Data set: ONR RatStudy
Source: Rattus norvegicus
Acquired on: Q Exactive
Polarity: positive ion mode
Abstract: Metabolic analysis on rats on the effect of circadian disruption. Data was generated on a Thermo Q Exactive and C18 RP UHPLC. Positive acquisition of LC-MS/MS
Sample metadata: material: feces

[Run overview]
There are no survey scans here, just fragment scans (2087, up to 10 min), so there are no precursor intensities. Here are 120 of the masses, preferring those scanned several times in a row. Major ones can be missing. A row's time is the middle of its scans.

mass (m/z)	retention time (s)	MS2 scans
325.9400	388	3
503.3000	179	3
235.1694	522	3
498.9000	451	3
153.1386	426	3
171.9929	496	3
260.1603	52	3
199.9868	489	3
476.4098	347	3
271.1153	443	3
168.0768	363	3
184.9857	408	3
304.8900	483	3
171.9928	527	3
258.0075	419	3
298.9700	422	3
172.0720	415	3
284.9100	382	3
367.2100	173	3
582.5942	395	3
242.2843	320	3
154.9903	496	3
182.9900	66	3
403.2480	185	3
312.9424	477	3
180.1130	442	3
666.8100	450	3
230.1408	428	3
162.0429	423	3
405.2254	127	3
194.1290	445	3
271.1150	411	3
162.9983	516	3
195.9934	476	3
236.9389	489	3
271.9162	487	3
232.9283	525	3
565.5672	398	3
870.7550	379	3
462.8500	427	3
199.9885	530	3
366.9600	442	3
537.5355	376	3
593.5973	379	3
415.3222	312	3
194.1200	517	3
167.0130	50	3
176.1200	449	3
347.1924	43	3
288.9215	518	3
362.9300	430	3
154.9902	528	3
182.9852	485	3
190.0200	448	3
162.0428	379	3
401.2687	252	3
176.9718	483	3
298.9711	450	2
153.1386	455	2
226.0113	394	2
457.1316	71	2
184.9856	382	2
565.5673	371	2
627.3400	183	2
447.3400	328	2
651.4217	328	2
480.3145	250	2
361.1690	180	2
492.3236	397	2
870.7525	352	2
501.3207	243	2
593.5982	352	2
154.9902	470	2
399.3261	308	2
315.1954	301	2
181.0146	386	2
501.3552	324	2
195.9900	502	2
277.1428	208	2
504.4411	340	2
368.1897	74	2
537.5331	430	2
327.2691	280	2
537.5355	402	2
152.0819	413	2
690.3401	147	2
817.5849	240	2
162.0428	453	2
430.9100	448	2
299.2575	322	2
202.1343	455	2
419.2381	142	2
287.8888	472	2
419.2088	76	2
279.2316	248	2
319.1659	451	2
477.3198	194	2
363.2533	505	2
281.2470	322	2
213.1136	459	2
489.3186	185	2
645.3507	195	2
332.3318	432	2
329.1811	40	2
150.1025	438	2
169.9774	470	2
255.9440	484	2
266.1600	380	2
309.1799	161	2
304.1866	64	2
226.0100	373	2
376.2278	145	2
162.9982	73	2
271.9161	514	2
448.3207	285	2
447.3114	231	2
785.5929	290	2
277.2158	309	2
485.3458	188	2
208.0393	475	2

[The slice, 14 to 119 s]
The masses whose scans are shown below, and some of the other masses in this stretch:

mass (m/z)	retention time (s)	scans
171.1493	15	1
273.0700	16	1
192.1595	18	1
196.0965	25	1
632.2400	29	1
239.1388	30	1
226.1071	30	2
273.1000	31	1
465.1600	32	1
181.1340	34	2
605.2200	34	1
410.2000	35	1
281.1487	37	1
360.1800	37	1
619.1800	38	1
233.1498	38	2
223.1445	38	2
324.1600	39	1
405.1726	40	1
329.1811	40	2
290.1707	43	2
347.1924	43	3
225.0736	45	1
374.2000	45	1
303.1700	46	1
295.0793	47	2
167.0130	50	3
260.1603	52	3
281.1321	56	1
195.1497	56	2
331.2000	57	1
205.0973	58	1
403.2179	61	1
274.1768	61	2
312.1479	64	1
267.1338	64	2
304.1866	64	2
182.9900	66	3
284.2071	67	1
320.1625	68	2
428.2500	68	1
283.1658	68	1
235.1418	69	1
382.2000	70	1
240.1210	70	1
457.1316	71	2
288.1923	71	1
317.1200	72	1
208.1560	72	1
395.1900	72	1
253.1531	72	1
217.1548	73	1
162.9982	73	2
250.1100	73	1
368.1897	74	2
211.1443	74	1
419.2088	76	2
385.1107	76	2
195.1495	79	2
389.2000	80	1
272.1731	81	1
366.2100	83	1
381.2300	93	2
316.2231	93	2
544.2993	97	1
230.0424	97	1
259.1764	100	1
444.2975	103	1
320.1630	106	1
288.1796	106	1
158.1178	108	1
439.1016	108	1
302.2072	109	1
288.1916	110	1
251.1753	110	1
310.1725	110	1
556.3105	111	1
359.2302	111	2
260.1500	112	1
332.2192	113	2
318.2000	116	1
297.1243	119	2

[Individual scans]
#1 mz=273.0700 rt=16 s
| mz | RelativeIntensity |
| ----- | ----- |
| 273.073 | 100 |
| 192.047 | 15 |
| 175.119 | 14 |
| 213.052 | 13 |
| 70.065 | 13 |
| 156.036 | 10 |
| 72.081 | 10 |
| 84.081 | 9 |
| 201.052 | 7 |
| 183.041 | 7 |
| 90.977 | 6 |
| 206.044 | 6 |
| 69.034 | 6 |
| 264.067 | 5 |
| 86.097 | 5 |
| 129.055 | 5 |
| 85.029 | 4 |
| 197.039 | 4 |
Low-mass fragments fit 85.029 C4H5O2+, 84.081 C5H10N+, 72.081 C4H10N+, 70.065 C4H8N+.

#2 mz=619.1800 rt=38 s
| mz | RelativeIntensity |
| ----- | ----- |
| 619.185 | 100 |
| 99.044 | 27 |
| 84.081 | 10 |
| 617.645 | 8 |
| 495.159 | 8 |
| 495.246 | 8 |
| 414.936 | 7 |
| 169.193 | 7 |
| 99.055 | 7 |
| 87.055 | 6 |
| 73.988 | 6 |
Low-mass fragments fit 99.055 C4H7N2O+, 87.055 C3H7N2O+, 84.081 C5H10N+.

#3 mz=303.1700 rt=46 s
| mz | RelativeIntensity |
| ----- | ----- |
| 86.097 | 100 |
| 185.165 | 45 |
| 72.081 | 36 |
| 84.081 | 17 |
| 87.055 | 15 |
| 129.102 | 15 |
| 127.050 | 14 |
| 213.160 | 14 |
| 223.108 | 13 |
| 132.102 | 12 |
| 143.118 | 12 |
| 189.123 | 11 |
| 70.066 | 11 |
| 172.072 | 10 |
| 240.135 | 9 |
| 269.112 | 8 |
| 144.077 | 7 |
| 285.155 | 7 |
Low-mass fragments fit 87.055 C3H7N2O+, 86.097 C5H12N+, 84.081 C5H10N+, 72.081 C4H10N+, 70.066 C4H8N+. Candidate ion formulas, none certain: C17H23N2O3+ 0.41.

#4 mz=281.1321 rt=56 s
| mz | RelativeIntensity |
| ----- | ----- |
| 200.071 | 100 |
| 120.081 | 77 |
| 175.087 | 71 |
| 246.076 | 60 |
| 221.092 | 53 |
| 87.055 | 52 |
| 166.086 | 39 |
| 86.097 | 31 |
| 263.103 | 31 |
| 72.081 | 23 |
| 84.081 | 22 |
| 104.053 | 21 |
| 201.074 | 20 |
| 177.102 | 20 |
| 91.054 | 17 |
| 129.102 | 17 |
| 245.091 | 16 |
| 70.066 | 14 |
[M+H]+ of C13H17N3O4; probably asparaginyl-phenylalanine, NC(=O)CC(N)C(=O)NC(Cc1ccccc1)C(=O)O or a near isomer. What was isolated is the M+1 isotope of that ion.

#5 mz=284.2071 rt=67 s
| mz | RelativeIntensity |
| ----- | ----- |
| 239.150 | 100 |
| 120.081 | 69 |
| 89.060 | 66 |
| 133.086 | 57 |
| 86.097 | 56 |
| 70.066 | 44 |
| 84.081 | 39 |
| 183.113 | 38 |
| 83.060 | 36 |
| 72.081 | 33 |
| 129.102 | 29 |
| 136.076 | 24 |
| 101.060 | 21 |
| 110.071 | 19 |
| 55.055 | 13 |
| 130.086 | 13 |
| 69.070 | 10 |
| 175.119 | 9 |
The ion is C12H30NO6+. This scan alone may not settle the call.
Peak formulas, by exact mass:
  239.150 C10H23O6+ loss of C2H7N
  133.086 C6H13O3+
  101.060 C5H9O2+
  89.060 C4H9O2+
  69.070 C5H9+
  55.055 C4H7+

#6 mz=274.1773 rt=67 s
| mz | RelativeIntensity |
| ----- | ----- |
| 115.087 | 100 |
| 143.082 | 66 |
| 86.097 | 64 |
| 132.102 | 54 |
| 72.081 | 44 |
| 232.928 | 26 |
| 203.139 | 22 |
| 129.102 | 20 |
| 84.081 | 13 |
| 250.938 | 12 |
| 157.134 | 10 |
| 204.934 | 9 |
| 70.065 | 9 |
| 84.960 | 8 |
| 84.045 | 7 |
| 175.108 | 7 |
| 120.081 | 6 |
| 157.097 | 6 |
Likely formula C12H23N3O4 ([M+H]+, ion C12H24N3O4+).
Peak formulas, by exact mass:
  203.139 C9H19N2O3+ loss of C3H5NO
  175.108 C7H15N2O3+ loss of C5H9NO
  157.134 C8H17N2O+ loss of C4H7NO3
  157.097 C7H13N2O2+ loss of C5H11NO2
  143.082 C6H11N2O2+ loss of C6H13NO2
  132.102 C6H14NO2+ loss of C6H10N2O2
  129.102 C6H13N2O+ loss of C6H11NO3
  120.081 C8H10N+
  115.087 C5H11N2O+ loss of C7H13NO3
  86.097 C5H12N+ loss of C7H12N2O4
  84.081 C5H10N+ loss of C7H14N2O4
  84.045 C4H6NO+ loss of C8H18N2O3
  72.081 C4H10N+
  70.065 C4H8N+

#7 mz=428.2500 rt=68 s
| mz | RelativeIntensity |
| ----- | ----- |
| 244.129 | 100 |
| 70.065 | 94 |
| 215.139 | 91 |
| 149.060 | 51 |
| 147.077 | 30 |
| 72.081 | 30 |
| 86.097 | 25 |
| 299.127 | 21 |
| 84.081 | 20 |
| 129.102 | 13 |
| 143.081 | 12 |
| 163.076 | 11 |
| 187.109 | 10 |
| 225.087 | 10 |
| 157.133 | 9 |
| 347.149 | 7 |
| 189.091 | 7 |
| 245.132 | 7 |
Ion formula probably C19H34N5O6+. The call may need more than this one scan.
Peak formulas, by exact mass:
  299.127 C16H17N3O3+•
  244.129 C10H18N3O4+ loss of C9H16N2O2
  225.087 C10H13N2O4+
  215.139 C10H19N2O3+
  189.091 C12H13O2+
  187.109 C8H15N2O3+
  163.076 C10H11O2+
  157.133 C8H17N2O+
  149.060 C9H9O2+
  147.077 C5H11N2O3+
  143.081 C6H11N2O2+
  129.102 C6H13N2O+
  86.097 C5H12N+
  84.081 C5H10N+
  72.081 C4H10N+
  70.065 C4H8N+
Possible structures for C19H33N5O6 [M+H]+ (probability):
  CC(C)C(NC(=O)CN)C(=O)NCC(=O)NC(C(=O)N1CCCC1C(=O)O)C(C)C 0.32
  something else 0.68

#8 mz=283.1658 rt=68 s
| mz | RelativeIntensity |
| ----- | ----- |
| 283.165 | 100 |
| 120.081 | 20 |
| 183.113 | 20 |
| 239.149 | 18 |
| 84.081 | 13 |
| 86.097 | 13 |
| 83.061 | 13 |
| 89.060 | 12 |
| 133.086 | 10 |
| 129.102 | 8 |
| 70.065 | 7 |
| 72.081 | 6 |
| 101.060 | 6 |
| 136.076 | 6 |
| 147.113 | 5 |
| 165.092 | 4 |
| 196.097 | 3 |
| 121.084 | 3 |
Ion formula probably C14H23N2O4+. This scan alone may not settle the call.
Peak formulas, by exact mass:
  283.165 precursor
  196.097 C10H14NO3+ loss of C4H9NO
  183.113 C9H15N2O2+ loss of C5H8O2
  165.092 C10H13O2+ loss of C4H10N2O2
  147.113 C6H15N2O2+ loss of C8H8O2
  136.076 C8H10NO+ loss of C6H13NO3
  129.102 C6H13N2O+ loss of C8H10O3
  120.081 C8H10N+ loss of C6H13NO4
  101.060 C5H9O2+ loss of C9H14N2O2
  86.097 C5H12N+ loss of C9H11NO4
  84.081 C5H10N+ loss of C9H13NO4
  83.061 C4H7N2+
  72.081 C4H10N+
  70.065 C4H8N+

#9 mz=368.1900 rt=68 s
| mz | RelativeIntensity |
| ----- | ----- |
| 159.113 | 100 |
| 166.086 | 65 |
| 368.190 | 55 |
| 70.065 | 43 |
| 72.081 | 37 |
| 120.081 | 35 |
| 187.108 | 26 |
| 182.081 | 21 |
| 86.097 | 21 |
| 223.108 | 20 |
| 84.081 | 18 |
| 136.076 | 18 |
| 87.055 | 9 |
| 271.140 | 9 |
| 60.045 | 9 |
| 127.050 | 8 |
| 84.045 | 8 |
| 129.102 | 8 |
Low-mass fragments fit 120.081 C8H10N+, 87.055 C3H7N2O+, 86.097 C5H12N+, 84.081 C5H10N+, 84.045 C4H6NO+, 72.081 C4H10N+, 70.065 C4H8N+, 60.045 C2H6NO+. Candidate ion formulas, none certain: C14H27N5NaO5+ 0.10.

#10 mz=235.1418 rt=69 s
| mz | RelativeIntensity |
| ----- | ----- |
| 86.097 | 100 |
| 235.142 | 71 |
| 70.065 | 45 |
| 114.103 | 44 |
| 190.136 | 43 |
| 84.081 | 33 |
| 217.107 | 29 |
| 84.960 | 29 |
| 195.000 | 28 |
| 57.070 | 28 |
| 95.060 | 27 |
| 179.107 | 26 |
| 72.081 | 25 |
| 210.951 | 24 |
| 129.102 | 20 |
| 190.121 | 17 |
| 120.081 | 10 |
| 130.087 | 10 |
Losses from the precursor: CH3NO to 190.121. Low-mass fragments fit 95.060 C5H7N2+, 86.097 C5H12N+, 84.081 C5H10N+, 72.081 C4H10N+, 70.065 C4H8N+, 57.070 C4H9+.

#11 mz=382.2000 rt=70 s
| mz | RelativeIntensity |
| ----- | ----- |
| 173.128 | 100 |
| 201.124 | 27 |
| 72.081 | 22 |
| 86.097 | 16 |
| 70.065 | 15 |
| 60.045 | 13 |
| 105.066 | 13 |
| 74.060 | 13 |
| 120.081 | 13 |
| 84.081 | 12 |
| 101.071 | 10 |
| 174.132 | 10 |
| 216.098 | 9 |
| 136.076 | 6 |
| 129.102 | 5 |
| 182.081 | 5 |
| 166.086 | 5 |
Tentatively Thr-Val-Tyr, CC(C)C(NC(=O)C(N)C(C)O)C(=O)NC(Cc1ccc(O)cc1)C(=O)O or a related isomer (C18H27N3O6, [M+H]+).
Peak formulas, by exact mass:
  216.098 C8H14N3O4+ loss of C10H14O2
  201.124 C9H17N2O3+ loss of C9H11NO3
  182.081 C9H12NO3+
  173.128 C8H17N2O2+
  166.086 C9H12NO2+
  136.076 C8H10NO+
  129.102 C6H13N2O+
  120.081 C8H10N+
  105.066 C3H9N2O2+
  101.071 C4H9N2O+
  86.097 C5H12N+
  84.081 C5H10N+
  74.060 C3H8NO+
  72.081 C4H10N+
  70.065 C4H8N+
  60.045 C2H6NO+
Possible structures for C18H27N3O6 [M+H]+ (probability):
  Thr-Val-Tyr, CC(C)C(NC(=O)C(N)C(C)O)C(=O)NC(Cc1ccc(O)cc1)C(=O)O 0.20
  Val-Thr-Tyr, CC(C)C(N)C(=O)NC(C(=O)NC(Cc1ccc(O)cc1)C(=O)O)C(C)O 0.05
  Ser-Ile-Tyr, CCC(C)C(NC(=O)C(N)CO)C(=O)NC(Cc1ccc(O)cc1)C(=O)O 0.05
  something else 0.70

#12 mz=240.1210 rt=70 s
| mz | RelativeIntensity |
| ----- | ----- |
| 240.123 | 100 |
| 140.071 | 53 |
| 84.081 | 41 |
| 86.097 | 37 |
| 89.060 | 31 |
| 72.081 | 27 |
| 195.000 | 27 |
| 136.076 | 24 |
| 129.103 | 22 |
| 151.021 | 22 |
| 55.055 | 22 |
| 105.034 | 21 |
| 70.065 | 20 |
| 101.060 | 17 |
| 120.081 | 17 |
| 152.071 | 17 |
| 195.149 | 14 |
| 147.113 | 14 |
Likely formula C12H17NO4 ([M+H]+, ion C12H18NO4+).
Peak formulas, by exact mass:
  240.123 precursor
  152.071 C8H10NO2+ loss of C4H8O2
  140.071 C7H10NO2+ loss of C5H8O2
  136.076 C8H10NO+ loss of C4H8O3
  120.081 C8H10N+ loss of C4H8O4
  105.034 C7H5O+ loss of C5H13NO3
  101.060 C5H9O2+ loss of C7H9NO2
  89.060 C4H9O2+ loss of C8H9NO2
  86.097 C5H12N+ loss of C7H6O4
  84.081 C5H10N+ loss of C7H8O4
  72.081 C4H10N+ loss of C8H8O4
  70.065 C4H8N+ loss of C8H10O4
  55.055 C4H7+ loss of C8H11NO4

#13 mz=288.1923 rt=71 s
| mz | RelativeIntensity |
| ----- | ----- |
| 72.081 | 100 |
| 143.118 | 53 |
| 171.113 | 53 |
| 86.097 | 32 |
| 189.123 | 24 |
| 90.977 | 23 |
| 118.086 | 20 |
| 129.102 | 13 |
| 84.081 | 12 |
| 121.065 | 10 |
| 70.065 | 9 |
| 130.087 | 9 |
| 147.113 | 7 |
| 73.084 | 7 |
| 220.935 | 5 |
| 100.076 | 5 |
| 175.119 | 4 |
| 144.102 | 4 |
Tentatively Val-Ala-Val, CC(NC(=O)C(N)C(C)C)C(=O)NC(C(=O)O)C(C)C or a related isomer (C13H25N3O4, [M+H]+).
Peak formulas, by exact mass:
  189.123 C8H17N2O3+ loss of C5H9NO
  171.113 C8H15N2O2+ loss of C5H11NO2
  147.113 C6H15N2O2+ loss of C7H11NO2
  144.102 C7H14NO2+ loss of C6H12N2O2
  143.118 C7H15N2O+ loss of C6H11NO3
  130.087 C6H12NO2+ loss of C7H14N2O2
  129.102 C6H13N2O+ loss of C7H13NO3
  121.065 C8H9O+
  118.086 C5H12NO2+ loss of C8H14N2O2
  100.076 C5H10NO+ loss of C8H16N2O3
  86.097 C5H12N+
  84.081 C5H10N+
  72.081 C4H10N+
  70.065 C4H8N+

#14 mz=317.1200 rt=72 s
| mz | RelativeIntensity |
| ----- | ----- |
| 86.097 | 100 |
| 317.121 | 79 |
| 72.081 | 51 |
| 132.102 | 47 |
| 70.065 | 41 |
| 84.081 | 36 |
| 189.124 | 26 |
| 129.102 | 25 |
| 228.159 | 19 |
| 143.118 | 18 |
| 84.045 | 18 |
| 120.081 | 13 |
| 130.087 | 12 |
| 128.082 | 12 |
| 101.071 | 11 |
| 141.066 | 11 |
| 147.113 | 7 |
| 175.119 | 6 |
Low-mass fragments fit 141.066 C6H9N2O2+, 120.081 C8H10N+, 101.071 C4H9N2O+, 86.097 C5H12N+, 84.081 C5H10N+, 84.045 C4H6NO+, 72.081 C4H10N+, 70.065 C4H8N+. Candidate ion formulas, none certain: C10H17N6O6+ 0.11.

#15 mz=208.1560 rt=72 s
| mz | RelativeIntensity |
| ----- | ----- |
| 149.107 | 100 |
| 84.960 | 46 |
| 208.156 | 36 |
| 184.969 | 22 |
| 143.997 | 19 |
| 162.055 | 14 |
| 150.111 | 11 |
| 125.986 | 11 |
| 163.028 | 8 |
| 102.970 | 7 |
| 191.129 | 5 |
Ion formula probably C10H18N5+. The call may need more than this one scan.

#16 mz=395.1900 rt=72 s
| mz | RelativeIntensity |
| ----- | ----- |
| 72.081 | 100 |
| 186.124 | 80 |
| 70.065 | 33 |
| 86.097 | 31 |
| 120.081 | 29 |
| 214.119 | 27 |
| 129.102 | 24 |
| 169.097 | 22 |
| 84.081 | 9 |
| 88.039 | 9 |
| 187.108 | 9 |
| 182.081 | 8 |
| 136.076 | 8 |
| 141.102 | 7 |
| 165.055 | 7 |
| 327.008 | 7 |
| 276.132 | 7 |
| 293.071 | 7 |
Tentatively Asn-Val-Tyr, CC(C)C(NC(=O)C(N)CC(N)=O)C(=O)NC(Cc1ccc(O)cc1)C(=O)O or a related isomer (C18H26N4O6, [M+H]+).
Peak formulas, by exact mass:
  214.119 C9H16N3O3+ loss of C9H11NO3
  187.108 C8H15N2O3+
  186.124 C8H16N3O2+
  182.081 C9H12NO3+
  169.097 C8H13N2O2+
  165.055 C9H9O3+
  141.102 C7H13N2O+
  136.076 C8H10NO+
  129.102 C6H13N2O+
  120.081 C8H10N+
  88.039 C3H6NO2+
  86.097 C5H12N+
  84.081 C5H10N+
  72.081 C4H10N+
  70.065 C4H8N+

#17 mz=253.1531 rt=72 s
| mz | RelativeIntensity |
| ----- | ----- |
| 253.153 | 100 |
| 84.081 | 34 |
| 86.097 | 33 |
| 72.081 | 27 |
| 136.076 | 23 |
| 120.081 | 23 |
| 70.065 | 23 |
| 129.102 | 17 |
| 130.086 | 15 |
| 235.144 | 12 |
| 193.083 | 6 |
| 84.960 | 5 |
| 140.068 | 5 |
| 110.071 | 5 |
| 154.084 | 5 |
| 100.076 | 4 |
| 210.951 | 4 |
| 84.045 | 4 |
Ion formula probably C11H22N2NaO3+.
Peak formulas, by exact mass:
  253.153 precursor
  193.083 C9H14NaO3+ loss of C2H8N2
  154.084 C6H13NNaO2+ loss of C5H9NO
  140.068 C5H11NNaO2+ loss of C6H11NO
  136.076 C8H10NO+
  130.086 C6H12NO2+ loss of C5H10NNaO
  129.102 C6H13N2O+ loss of C5H9NaO2
  120.081 C8H10N+
  100.076 C5H10NO+ loss of C6H12NNaO2
  86.097 C5H12N+ loss of C6H10NNaO3
  84.081 C5H10N+ loss of C6H12NNaO3
  84.045 C4H6NO+ loss of C7H16NNaO2
  72.081 C4H10N+ loss of C7H12NNaO3
  70.065 C4H8N+ loss of C7H14NNaO3

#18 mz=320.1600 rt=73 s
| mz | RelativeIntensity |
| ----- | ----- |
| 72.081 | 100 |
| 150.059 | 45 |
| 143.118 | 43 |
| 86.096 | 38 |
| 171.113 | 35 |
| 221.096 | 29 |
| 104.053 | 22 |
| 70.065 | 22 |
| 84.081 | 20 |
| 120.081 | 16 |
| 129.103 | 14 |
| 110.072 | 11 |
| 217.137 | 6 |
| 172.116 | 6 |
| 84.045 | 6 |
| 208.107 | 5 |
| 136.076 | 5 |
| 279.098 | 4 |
Low-mass fragments fit 120.081 C8H10N+, 86.096 C5H12N+, 84.081 C5H10N+, 84.045 C4H6NO+, 72.081 C4H10N+, 70.065 C4H8N+.

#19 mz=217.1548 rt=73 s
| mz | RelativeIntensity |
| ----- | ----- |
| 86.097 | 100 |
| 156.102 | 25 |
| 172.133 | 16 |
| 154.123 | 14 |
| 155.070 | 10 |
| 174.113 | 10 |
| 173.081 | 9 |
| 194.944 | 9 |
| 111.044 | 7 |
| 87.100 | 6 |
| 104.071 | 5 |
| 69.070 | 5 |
Likely formula C10H20N2O3 ([M+H]+, ion C10H21N2O3+).
Peak formulas, by exact mass:
  174.113 C8H16NO3+ loss of C2H5N
  172.133 C9H18NO2+ loss of CH3NO
  156.102 C8H14NO2+ loss of C2H7NO
  154.123 C9H16NO+ loss of CH5NO2
  111.044 C6H7O2+
  104.071 C4H10NO2+ loss of C6H11NO
  86.097 C5H12N+ loss of C5H9NO3
  69.070 C5H9+ loss of C5H12N2O3

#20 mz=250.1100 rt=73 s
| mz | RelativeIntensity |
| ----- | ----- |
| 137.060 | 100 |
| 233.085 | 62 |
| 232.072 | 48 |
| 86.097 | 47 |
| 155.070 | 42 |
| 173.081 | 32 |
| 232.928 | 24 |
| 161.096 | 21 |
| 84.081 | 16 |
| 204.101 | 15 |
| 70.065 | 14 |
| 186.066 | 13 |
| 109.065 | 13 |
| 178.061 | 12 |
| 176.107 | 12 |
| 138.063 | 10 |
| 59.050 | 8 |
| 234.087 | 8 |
Ion formula probably C10H20NO4S+.
Peak formulas, by exact mass:
  233.085 C10H17O4S+ loss of NH3
  173.081 C8H13O4+ loss of C2H7NS
  155.070 C8H11O3+
  137.060 C8H9O2+
  109.065 C7H9O+
  59.050 C3H7O+ loss of C7H13NO3S

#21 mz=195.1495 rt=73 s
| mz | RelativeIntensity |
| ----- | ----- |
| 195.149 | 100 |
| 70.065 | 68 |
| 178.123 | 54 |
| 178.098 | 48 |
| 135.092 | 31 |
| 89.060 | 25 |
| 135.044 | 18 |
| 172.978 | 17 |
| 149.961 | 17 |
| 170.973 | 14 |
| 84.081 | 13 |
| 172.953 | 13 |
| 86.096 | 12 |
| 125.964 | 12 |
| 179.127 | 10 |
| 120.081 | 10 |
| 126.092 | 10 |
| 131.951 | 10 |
The ion is C11H19N2O+. This scan alone may not settle the call.

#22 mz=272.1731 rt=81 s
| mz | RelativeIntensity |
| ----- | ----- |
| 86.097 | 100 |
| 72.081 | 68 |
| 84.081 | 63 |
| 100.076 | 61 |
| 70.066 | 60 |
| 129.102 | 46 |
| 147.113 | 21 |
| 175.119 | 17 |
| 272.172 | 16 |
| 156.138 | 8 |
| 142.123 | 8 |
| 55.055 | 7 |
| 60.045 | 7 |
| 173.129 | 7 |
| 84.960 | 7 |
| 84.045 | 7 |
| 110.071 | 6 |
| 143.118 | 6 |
Low-mass fragments fit 142.123 C8H16NO+, 86.097 C5H12N+, 84.081 C5H10N+, 84.045 C4H6NO+, 72.081 C4H10N+, 70.066 C4H8N+, 60.045 C2H6NO+, 55.055 C4H7+.

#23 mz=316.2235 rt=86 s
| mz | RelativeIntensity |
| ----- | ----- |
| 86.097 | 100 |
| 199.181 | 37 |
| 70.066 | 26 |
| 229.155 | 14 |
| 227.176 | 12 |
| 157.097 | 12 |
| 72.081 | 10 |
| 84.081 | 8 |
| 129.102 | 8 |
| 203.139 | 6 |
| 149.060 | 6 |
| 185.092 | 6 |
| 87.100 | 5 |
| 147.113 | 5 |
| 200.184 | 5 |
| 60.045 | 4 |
Likely formula C15H29N3O4 ([M+H]+, ion C15H30N3O4+).
Peak formulas, by exact mass:
  229.155 C11H21N2O3+ loss of C4H9NO
  227.176 C12H23N2O2+ loss of C3H7NO2
  203.139 C9H19N2O3+ loss of C6H11NO
  199.181 C11H23N2O+ loss of C4H7NO3
  185.092 C8H13N2O3+ loss of C7H17NO
  157.097 C7H13N2O2+ loss of C8H17NO2
  149.060 C9H9O2+
  147.113 C6H15N2O2+ loss of C9H15NO2
  129.102 C6H13N2O+ loss of C9H17NO3
  86.097 C5H12N+
  84.081 C5H10N+
  72.081 C4H10N+
  70.066 C4H8N+
  60.045 C2H6NO+

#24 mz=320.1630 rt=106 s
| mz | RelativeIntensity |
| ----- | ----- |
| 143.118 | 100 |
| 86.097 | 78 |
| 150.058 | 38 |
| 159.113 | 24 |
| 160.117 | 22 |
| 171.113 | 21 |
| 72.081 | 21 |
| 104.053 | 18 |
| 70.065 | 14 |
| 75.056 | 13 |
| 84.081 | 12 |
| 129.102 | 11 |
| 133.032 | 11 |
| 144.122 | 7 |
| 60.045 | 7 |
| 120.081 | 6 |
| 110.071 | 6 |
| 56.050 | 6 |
Likely formula C13H25N3O4S ([M+H]+, ion C13H26N3O4S+).
Peak formulas, by exact mass:
  171.113 C8H15N2O2+ loss of C5H11NO2S
  160.117 C8H18NS+ loss of C5H8N2O4
  159.113 C7H15N2O2+ loss of C6H11NO2S
  150.058 C5H12NO2S+ loss of C8H14N2O2
  143.118 C7H15N2O+ loss of C6H11NO3S
  133.032 C5H9O2S+ loss of C8H17N3O2
  129.102 C6H13N2O+ loss of C7H13NO3S
  120.081 C8H10N+
  110.071 C5H8N3+
  104.053 C4H10NS+
  86.097 C5H12N+
  84.081 C5H10N+
  75.056 C2H7N2O+
  72.081 C4H10N+
  70.065 C4H8N+
  60.045 C2H6NO+
  56.050 C3H6N+
Possible structures for C13H25N3O4S [M+H]+ (probability):
  Gly-Ile-Met, CCC(C)C(NC(=O)CN)C(=O)NC(CCSC)C(=O)O 0.18
  something else 0.82

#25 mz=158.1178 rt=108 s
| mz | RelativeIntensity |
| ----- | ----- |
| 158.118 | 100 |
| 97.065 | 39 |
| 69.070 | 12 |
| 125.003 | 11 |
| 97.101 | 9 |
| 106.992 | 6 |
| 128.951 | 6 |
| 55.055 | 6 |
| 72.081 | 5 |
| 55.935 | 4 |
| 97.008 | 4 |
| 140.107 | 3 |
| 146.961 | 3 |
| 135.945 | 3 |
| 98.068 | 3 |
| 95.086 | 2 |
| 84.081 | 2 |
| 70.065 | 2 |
The ion is C8H16NO2+.
Peak formulas, by exact mass:
  158.118 precursor
  140.107 C8H14NO+ loss of H2O
  97.101 C7H13+ loss of CH3NO2
  97.065 C6H9O+ loss of C2H7NO
  95.086 C7H11+ loss of CH5NO2
  84.081 C5H10N+ loss of C3H6O2
  72.081 C4H10N+ loss of C4H6O2
  70.065 C4H8N+ loss of C4H8O2
  69.070 C5H9+ loss of C3H7NO2
  55.055 C4H7+ loss of C4H9NO2

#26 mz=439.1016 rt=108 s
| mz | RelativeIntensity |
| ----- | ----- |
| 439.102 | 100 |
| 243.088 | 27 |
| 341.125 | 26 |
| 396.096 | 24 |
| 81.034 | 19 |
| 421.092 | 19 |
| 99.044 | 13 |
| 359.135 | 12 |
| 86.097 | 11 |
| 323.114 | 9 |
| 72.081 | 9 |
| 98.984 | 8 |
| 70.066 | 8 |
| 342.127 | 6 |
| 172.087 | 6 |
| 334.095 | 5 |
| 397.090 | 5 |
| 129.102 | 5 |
The ion is C17H20N4O8P+.
Peak formulas, by exact mass:
  439.102 precursor
  421.092 C17H18N4O7P+ loss of H2O
  397.090 C15H18N4O7P+ loss of C2H2O
  396.096 C16H19N3O7P+ loss of HNCO
  359.135 C17H19N4O5+ loss of HPO3
  341.125 C17H17N4O4+ loss of H3PO4
  334.095 C15H17N3O4P+ loss of C2H3NO4
  172.087 C10H10N3+
  129.102 C6H13N2O+
  99.044 C5H7O2+
  98.984 H4O4P+
  86.097 C5H12N+
  81.034 C5H5O+
  72.081 C4H10N+
  70.066 C4H8N+

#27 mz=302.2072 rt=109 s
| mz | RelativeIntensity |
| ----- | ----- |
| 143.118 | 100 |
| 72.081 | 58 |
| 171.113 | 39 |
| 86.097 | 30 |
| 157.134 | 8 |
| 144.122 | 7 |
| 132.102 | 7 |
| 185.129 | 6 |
Likely formula C14H27N3O4 ([M+H]+, ion C14H28N3O4+).
Peak formulas, by exact mass:
  185.129 C9H17N2O2+ loss of C5H11NO2
  171.113 C8H15N2O2+ loss of C6H13NO2
  157.134 C8H17N2O+ loss of C6H11NO3
  143.118 C7H15N2O+ loss of C7H13NO3
  132.102 C6H14NO2+ loss of C8H14N2O2
  86.097 C5H12N+
  72.081 C4H10N+
Possible structures for C14H27N3O4 [M+H]+ (probability):
  Ala-Val-Ile, CCC(C)C(NC(=O)C(NC(=O)C(C)N)C(C)C)C(=O)O 0.18
  Ala-Val-Leu, CC(C)CC(NC(=O)C(NC(=O)C(C)N)C(C)C)C(=O)O 0.12
  something else 0.70

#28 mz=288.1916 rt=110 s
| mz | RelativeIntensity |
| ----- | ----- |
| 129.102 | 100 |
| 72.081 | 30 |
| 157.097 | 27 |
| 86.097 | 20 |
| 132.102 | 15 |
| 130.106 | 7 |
Likely formula C13H25N3O4 ([M+H]+, ion C13H26N3O4+). Class: Carboxylic acids and derivatives.
Peak formulas, by exact mass:
  157.097 C7H13N2O2+ loss of C6H13NO2
  132.102 C6H14NO2+ loss of C7H12N2O2
  129.102 C6H13N2O+ loss of C7H13NO3
  86.097 C5H12N+
  72.081 C4H10N+
Possible structures for C13H25N3O4 [M+H]+ (probability):
  Gly-Val-Leu, CC(C)CC(NC(=O)C(NC(=O)CN)C(C)C)C(=O)O 0.32
  Gly-Val-Ile, CCC(C)C(NC(=O)C(NC(=O)CN)C(C)C)C(=O)O 0.07
  something else 0.61

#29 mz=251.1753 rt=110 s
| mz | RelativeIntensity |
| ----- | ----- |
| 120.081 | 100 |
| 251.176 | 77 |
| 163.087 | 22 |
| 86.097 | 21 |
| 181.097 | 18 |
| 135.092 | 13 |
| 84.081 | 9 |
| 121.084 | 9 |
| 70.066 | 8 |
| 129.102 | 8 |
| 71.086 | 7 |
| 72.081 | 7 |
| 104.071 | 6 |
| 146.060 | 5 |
The ion is C14H23N2O2+.
Peak formulas, by exact mass:
  251.176 precursor
  181.097 C9H13N2O2+ loss of C5H10
  163.087 C9H11N2O+ loss of C5H12O
  135.092 C8H11N2+ loss of C6H12O2
  129.102 C6H13N2O+ loss of C8H10O
  120.081 C8H10N+ loss of C6H13NO2
  104.071 C4H10NO2+ loss of C10H13N
  86.097 C5H12N+ loss of C9H11NO2
  84.081 C5H10N+ loss of C9H13NO2
  72.081 C4H10N+ loss of C10H13NO2
  71.086 C5H11+ loss of C9H12N2O2
  70.066 C4H8N+ loss of C10H15NO2

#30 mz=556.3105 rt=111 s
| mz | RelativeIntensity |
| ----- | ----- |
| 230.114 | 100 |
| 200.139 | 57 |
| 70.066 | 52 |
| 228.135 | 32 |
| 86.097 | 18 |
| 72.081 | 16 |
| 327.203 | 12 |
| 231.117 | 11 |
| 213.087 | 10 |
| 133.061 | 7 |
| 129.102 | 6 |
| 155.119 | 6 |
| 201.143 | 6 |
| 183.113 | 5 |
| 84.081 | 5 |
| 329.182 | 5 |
Likely formula C24H41N7O8 ([M+H]+, ion C24H42N7O8+).
Peak formulas, by exact mass:
  329.182 C14H25N4O5+
  228.135 C10H18N3O3+
  200.139 C9H18N3O2+
  183.113 C9H15N2O2+
  155.119 C8H15N2O+
  133.061 C4H9N2O3+
  129.102 C6H13N2O+
  86.097 C5H12N+
  84.081 C5H10N+
  72.081 C4H10N+
  70.066 C4H8N+
Possible structures for C24H41N7O8 [M+H]+ (probability):
  CCC(C)C(NC(=O)C(N)CC(N)=O)C(=O)NC(C(=O)N1CCCC1C(=O)NC(CC(N)=O)C(=O)O)C(C)C (in silico) 0.12
  CC(C)CC(NC(=O)C(N)CC(N)=O)C(=O)NC(C(=O)N1CCCC1C(=O)NC(CC(N)=O)C(=O)O)C(C)C (in silico) 0.03
  something else 0.85

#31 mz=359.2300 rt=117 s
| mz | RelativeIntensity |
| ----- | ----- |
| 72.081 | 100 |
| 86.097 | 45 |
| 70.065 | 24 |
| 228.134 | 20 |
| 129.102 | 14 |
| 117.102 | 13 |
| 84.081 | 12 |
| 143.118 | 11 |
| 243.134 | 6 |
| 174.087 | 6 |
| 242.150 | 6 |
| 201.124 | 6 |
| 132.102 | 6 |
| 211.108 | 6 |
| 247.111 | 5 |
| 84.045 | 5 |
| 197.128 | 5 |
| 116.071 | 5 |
Likely formula C16H30N4O5 ([M+H]+, ion C16H31N4O5+).
Peak formulas, by exact mass:
  243.134 C11H19N2O4+ loss of C5H12N2O
  242.150 C11H20N3O3+ loss of C5H11NO2
  228.134 C10H18N3O3+ loss of C6H13NO2
  211.108 C10H15N2O3+ loss of C6H16N2O2
  201.124 C9H17N2O3+ loss of C7H14N2O2
  197.128 C10H17N2O2+ loss of C6H14N2O3
  174.087 C6H12N3O3+ loss of C10H19NO2
  143.118 C7H15N2O+
  132.102 C6H14NO2+
  129.102 C6H13N2O+
  117.102 C5H13N2O+
  116.071 C5H10NO2+
  86.097 C5H12N+
  84.081 C5H10N+
  84.045 C4H6NO+
  72.081 C4H10N+
  70.065 C4H8N+

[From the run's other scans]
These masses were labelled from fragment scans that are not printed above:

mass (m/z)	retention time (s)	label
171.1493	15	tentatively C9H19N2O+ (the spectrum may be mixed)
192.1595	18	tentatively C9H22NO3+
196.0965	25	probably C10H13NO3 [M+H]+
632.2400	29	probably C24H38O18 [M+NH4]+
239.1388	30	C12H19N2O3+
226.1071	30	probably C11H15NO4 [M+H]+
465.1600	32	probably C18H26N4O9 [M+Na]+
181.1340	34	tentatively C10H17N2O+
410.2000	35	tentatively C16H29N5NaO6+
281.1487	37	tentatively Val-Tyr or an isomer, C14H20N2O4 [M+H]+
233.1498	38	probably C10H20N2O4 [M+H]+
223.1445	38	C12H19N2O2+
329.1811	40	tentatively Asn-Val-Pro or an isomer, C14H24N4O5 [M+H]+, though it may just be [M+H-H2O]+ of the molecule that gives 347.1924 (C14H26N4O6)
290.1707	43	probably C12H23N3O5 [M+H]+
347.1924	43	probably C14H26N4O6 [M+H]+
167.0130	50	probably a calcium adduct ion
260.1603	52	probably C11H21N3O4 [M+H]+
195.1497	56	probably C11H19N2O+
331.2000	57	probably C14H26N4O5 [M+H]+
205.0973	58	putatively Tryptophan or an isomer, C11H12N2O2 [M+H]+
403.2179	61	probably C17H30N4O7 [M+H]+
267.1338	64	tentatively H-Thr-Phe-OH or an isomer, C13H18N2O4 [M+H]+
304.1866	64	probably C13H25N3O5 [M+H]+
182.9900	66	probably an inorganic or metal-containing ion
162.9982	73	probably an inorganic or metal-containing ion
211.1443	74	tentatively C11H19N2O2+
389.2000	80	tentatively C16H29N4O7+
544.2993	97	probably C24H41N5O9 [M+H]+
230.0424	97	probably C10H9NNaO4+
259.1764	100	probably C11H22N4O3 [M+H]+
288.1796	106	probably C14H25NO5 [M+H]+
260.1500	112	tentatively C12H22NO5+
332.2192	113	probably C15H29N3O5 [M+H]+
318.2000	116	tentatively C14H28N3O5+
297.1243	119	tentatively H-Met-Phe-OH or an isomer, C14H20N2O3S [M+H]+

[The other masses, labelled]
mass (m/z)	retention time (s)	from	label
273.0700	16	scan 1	no label
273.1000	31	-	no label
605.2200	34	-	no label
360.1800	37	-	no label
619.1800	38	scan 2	no label
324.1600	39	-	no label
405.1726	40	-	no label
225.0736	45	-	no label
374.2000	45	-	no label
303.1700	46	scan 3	no label
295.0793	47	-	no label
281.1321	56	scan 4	perhaps an isotope peak of C13H18N3O4+
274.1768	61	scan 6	probably C12H23N3O4 [M+H]+
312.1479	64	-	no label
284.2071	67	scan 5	probably C12H30NO6+
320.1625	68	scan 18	no label
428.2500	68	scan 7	tentatively C19H34N5O6+
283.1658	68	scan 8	tentatively C14H23N2O4+
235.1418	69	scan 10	no label
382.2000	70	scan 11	tentatively Thr-Val-Tyr or an isomer, C18H27N3O6 [M+H]+
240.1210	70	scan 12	probably C12H17NO4 [M+H]+
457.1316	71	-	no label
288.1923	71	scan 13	tentatively Val-Ala-Val or an isomer, C13H25N3O4 [M+H]+
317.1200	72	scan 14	no label
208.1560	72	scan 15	tentatively C10H18N5+
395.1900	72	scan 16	tentatively Asn-Val-Tyr or an isomer, C18H26N4O6 [M+H]+
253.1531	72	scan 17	tentatively C11H22N2NaO3+
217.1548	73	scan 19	probably C10H20N2O3 [M+H]+
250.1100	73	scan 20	tentatively C10H20NO4S+
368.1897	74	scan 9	no label
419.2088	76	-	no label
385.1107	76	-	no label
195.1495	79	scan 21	probably C11H19N2O+
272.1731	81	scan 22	no label
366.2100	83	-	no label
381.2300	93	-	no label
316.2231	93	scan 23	probably C15H29N3O4 [M+H]+
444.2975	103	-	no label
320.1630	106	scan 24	probably C13H25N3O4S [M+H]+
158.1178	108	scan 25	C8H16NO2+
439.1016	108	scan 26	C17H20N4O8P+
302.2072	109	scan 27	probably C14H27N3O4 [M+H]+
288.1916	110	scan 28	probably C13H25N3O4 [M+H]+
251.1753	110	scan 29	C14H23N2O2+
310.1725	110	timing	probably [M+Na]+ of the molecule that gives 288.1916 (C13H25N3O4)
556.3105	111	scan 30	probably C24H41N7O8 [M+H]+
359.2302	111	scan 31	probably C16H30N4O5 [M+H]+

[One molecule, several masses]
- At 110 s, 2 masses probably come from one molecule, C13H25N3O4: 288.1916 [M+H]+ and 310.1725 [M+Na]+.